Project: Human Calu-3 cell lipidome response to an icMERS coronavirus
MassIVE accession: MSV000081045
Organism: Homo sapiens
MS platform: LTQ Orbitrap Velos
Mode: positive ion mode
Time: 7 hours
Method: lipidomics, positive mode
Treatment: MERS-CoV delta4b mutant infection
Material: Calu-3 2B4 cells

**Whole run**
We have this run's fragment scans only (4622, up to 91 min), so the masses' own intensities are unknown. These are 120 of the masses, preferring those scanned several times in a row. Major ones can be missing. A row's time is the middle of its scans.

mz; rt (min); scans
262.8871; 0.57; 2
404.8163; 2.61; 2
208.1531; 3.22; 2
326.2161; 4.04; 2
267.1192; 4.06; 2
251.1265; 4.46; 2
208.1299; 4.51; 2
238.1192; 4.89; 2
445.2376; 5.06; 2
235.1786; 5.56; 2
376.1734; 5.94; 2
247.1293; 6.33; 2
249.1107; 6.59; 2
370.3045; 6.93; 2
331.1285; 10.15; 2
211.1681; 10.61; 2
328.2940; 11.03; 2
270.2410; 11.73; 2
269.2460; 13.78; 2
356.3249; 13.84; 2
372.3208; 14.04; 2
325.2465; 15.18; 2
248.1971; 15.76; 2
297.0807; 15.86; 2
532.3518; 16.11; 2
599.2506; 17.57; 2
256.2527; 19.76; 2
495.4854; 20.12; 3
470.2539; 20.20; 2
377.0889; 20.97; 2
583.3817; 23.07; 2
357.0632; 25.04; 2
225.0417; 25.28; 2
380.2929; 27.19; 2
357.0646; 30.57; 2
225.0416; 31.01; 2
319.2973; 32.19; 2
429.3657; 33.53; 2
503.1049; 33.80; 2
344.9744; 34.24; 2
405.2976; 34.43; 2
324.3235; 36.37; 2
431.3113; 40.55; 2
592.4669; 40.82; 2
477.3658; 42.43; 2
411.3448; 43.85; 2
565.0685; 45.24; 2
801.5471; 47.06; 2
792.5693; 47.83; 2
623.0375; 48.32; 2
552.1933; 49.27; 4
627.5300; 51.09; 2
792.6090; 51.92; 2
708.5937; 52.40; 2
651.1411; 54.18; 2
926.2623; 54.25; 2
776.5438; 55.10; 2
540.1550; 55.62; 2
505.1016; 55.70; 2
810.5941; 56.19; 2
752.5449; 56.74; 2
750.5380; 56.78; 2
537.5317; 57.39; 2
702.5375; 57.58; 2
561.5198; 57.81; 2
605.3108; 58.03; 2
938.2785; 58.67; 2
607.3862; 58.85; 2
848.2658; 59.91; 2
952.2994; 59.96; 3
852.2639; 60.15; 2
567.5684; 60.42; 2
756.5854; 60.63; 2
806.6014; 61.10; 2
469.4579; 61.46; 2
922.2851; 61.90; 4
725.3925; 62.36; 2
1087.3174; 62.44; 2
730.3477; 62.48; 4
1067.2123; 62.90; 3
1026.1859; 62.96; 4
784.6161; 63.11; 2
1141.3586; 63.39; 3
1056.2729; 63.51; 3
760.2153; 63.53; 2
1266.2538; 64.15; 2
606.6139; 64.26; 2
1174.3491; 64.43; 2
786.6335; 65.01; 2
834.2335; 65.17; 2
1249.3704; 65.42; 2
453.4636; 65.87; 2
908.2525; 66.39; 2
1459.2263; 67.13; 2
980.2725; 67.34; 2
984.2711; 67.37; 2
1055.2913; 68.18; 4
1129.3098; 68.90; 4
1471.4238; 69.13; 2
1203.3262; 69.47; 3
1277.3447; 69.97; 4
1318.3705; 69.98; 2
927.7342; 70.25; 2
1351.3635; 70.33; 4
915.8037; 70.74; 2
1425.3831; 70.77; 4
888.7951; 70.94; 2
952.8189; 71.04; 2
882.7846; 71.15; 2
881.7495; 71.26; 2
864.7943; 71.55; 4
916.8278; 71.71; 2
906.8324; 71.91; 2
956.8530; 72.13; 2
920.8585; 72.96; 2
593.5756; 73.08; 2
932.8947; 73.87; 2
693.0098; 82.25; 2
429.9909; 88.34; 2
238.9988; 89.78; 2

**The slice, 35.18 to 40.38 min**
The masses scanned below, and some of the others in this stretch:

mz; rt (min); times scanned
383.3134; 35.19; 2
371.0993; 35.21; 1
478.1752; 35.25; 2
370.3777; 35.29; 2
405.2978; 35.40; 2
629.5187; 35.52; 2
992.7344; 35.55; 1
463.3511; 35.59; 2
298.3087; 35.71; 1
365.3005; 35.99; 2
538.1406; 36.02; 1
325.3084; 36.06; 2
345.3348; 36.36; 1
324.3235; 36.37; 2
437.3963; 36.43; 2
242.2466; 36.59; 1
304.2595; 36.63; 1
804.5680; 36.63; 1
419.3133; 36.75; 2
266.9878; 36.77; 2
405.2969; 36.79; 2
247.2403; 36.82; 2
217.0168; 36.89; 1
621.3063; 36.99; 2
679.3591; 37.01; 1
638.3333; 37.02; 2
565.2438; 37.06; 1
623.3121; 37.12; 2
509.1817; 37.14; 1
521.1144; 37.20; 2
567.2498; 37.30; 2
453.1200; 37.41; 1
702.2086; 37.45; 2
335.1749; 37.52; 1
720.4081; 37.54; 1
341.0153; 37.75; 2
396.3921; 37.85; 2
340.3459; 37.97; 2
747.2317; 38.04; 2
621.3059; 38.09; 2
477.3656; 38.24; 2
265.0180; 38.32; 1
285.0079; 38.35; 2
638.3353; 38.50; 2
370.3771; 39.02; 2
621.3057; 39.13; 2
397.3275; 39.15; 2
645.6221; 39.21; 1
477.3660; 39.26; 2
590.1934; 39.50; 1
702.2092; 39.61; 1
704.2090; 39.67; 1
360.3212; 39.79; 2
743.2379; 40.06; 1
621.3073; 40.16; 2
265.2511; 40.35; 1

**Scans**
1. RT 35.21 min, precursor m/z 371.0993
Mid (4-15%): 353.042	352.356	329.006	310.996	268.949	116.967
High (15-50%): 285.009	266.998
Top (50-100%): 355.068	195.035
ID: Likely siloxane background ion. (p = 0.95)

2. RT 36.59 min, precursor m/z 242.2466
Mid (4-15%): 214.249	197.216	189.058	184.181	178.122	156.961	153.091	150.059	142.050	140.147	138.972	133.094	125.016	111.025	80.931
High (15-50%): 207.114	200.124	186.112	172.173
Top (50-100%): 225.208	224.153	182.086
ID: Formula: undetermined. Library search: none.

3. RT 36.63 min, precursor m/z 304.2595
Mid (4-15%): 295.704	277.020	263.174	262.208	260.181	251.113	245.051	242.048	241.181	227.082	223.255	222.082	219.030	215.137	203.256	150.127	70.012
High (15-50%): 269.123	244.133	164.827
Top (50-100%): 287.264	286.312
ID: Best ion formula, uncertain: C18H35NNaO+. Another ion of the same compound would help confirm this. Some main peaks are unassigned, so the spectrum may be mixed.

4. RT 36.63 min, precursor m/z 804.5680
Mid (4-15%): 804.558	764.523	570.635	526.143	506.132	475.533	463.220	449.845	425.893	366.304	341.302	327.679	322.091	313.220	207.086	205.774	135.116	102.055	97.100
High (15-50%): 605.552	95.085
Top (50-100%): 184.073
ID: Probably PS 37:1, C43H82NO10P, as [M+H]+. (p = 0.76).
Annotated peaks: m/z 95.085 C7H11+; m/z 97.100 C7H13+; m/z 102.055 C4H8NO2+; m/z 135.116 C10H15+; m/z 184.073 C5H15NO4P+; m/z 207.086 C8H15O6+; m/z 322.091 C15H16NO7+; m/z 605.552 C42H71NO+•

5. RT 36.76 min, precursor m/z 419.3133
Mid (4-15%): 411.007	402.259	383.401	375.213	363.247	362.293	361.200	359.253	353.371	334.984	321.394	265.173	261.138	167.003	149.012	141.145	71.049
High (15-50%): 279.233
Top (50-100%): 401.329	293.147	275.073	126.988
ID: Composition C26H43O4+; not identified further. A better scan would help confirm this. Some main peaks are unassigned, so the spectrum may be mixed.

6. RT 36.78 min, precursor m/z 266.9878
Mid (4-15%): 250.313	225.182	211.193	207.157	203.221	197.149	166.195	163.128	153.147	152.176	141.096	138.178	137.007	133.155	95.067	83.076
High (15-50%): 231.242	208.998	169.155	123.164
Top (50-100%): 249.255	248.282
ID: Likely inorganic or metal-containing ion. A better scan would help confirm this. (p = 0.78)

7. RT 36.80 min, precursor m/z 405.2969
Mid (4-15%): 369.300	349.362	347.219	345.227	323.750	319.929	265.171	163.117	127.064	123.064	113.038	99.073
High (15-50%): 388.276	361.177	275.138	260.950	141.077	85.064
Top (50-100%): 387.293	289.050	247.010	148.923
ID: Best ion formula, uncertain: C25H41O4+. Some main peaks are unassigned, so the spectrum may be mixed.

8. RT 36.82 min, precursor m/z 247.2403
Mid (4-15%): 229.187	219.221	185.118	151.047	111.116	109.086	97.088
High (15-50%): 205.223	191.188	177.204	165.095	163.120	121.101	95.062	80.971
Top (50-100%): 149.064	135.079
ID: Composition C18H31+; not identified further. A better scan would help confirm this. Some main peaks are unassigned, so the spectrum may be mixed.

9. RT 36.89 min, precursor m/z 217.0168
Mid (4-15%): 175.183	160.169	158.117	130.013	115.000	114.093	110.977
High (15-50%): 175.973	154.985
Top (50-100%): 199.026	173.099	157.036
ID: Formula: undetermined. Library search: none.

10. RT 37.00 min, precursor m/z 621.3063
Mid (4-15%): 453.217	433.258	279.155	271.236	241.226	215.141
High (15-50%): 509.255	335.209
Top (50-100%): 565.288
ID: Composition C33H51O7P2+; not identified further. A better scan would help confirm this.

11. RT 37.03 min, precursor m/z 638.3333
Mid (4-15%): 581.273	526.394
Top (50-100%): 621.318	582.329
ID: Best ion formula, uncertain: C33H54NO7P2+. Another ion of the same compound would help confirm this. Some main peaks are unassigned, so the spectrum may be mixed.

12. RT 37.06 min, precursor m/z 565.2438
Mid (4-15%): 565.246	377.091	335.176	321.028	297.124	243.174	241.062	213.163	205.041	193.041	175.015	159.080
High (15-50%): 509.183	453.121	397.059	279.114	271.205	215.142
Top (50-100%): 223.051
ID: Best ion formula, uncertain: C29H43O7P2+. (p = 0.58).
Annotated peaks: m/z 159.080 C11H11O+; m/z 175.015 C6H8O4P+; m/z 213.163 C16H21+; m/z 215.142 C15H19O+; m/z 223.051 C11H12O3P+; m/z 241.062 C11H14O4P+; m/z 243.174 C17H23O+; m/z 271.205 C19H27O+; m/z 279.114 C15H20O3P+; m/z 297.124 C15H22O4P+; m/z 321.028 C11H15O7P2+; m/z 335.176 C19H28O3P+; m/z 377.091 C15H23O7P2+ (C14H20 lost); m/z 397.059 C17H19O7P2+ (C12H24 lost); m/z 453.121 C21H27O7P2+ (C8H16 lost); m/z 509.183 C25H35O7P2+ (C4H8 lost); m/z 565.246 precursor

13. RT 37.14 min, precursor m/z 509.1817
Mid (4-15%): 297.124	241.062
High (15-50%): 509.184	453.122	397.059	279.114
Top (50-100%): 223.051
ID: Likely metal adduct ion. (p = 0.66)

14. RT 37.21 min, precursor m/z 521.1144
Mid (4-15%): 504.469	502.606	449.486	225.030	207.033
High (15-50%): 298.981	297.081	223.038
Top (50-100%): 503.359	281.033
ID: Best ion formula, uncertain: C26H26BrN4O3+. (p = 0.66).
Annotated peaks: m/z 298.981 C14H8BrN2O+

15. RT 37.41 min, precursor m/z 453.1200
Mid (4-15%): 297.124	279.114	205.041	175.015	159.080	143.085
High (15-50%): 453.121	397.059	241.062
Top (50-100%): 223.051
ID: Mass differences fit C4H8 to 397.059. Ranked ion formulas (unconfirmed): C21H27O7P2+, score 0.33. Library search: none.

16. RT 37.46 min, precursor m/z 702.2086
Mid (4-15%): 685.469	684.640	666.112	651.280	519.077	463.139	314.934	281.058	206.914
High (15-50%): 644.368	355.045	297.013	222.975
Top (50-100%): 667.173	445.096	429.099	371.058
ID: Likely siloxane background ion. A better scan would help confirm this. (p = 0.93)

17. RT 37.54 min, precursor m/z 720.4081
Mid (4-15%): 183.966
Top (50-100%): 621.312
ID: Ranked ion formulas (unconfirmed): C39H62NO9S+, score 0.20. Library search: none.

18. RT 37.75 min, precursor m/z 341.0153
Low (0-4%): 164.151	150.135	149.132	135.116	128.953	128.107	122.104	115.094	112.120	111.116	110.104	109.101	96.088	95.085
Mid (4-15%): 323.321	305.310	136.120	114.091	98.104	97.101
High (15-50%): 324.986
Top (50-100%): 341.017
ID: Small ions: 135.116 C10H15+, 128.107 C7H14NO+, 114.091 C6H12NO+, 111.116 C8H15+, 109.101 C8H13+, 97.101 C7H13+, 95.085 C7H11+. Ranked ion formulas (unconfirmed): C14H14ClN2O2S2+, score 0.08. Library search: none.

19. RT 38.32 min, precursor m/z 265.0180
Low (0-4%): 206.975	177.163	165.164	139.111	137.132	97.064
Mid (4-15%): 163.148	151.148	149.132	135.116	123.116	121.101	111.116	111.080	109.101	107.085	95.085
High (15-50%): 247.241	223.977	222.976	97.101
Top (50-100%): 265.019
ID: Formula: undetermined. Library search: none.

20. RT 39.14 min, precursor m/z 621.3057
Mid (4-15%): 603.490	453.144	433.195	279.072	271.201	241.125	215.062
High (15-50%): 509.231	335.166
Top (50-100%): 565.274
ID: Composition C33H51O7P2+; not identified further. A better scan would help confirm this. Some main peaks are unassigned, so the spectrum may be mixed.

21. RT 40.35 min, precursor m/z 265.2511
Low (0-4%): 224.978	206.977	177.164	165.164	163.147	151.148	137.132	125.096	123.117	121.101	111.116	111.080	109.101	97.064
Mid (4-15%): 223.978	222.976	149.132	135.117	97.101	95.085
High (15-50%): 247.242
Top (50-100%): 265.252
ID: Composition C18H33O+; not identified further. (p = 1.00).
Annotated peaks: m/z 95.085 C7H11+ (C11H22O lost); m/z 97.064 C6H9O+ (C12H24 lost); m/z 97.101 C7H13+ (C11H20O lost); m/z 109.101 C8H13+ (C10H20O lost); m/z 111.080 C7H11O+ (C11H22 lost); m/z 111.116 C8H15+ (C10H18O lost); m/z 121.101 C9H13+ (C9H20O lost); m/z 123.117 C9H15+ (C9H18O lost); m/z 125.096 C8H13O+ (C10H20 lost); m/z 135.117 C10H15+ (C8H18O lost); m/z 137.132 C10H17+ (C8H16O lost); m/z 149.132 C11H17+ (C7H16O lost); m/z 151.148 C11H19+ (C7H14O lost); m/z 163.147 C12H19+ (C6H14O lost); m/z 165.164 C12H21+ (C6H12O lost); m/z 177.164 C13H21+ (C5H12O lost); m/z 247.242 C18H31+ (H2O lost); m/z 265.252 precursor

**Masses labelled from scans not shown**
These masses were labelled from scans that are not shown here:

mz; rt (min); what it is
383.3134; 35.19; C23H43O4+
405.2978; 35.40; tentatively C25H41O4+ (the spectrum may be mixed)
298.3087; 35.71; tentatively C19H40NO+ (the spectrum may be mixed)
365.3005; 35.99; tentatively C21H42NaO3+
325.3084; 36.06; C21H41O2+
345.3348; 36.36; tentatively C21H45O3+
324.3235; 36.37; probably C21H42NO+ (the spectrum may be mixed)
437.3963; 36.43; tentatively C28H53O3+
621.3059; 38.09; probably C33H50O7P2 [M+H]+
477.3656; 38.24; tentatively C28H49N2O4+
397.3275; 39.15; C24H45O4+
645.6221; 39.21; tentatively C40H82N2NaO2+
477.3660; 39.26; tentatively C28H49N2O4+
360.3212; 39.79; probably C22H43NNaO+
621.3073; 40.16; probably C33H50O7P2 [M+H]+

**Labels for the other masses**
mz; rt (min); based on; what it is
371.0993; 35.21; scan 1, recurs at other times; probably a siloxane background ion (perhaps background, or a peak's tail)
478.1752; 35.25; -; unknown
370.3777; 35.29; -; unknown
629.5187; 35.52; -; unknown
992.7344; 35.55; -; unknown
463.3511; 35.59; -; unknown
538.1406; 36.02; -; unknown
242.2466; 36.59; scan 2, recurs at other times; unknown (perhaps background, or a peak's tail)
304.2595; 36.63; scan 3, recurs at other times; tentatively C18H35NNaO+ (the spectrum may be mixed) (perhaps background, or a peak's tail)
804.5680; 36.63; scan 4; likely PS 37:1, C43H82NO10P [M+H]+
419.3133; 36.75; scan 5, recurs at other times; probably C26H43O4+ (the spectrum may be mixed) (perhaps background, or a peak's tail)
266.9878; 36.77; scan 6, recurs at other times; probably an inorganic or metal-containing ion (perhaps background, or a peak's tail)
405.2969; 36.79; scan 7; tentatively C25H41O4+ (the spectrum may be mixed)
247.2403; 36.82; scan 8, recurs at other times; probably C18H31+ (the spectrum may be mixed) (perhaps background, or a peak's tail)
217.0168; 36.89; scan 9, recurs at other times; unknown (perhaps background, or a peak's tail)
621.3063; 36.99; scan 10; probably C33H51O7P2+
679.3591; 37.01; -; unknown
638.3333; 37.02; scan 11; tentatively C33H54NO7P2+ (the spectrum may be mixed)
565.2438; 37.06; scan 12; tentatively C29H43O7P2+
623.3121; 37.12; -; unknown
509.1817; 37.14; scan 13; probably a metal adduct ion
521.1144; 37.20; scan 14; tentatively C26H26BrN4O3+
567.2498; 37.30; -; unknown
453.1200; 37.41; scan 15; unknown
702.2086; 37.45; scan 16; probably a siloxane background ion
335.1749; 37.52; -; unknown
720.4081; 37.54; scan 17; unknown
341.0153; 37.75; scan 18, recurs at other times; unknown (perhaps background, or a peak's tail)
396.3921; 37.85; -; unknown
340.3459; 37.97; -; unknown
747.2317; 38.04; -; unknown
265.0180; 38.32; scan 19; unknown
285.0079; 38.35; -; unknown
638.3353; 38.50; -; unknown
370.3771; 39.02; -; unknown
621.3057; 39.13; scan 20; probably C33H51O7P2+ (the spectrum may be mixed)
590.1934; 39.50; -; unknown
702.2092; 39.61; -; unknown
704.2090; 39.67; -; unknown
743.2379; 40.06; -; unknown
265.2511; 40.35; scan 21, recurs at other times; C18H33O+ (perhaps background, or a peak's tail)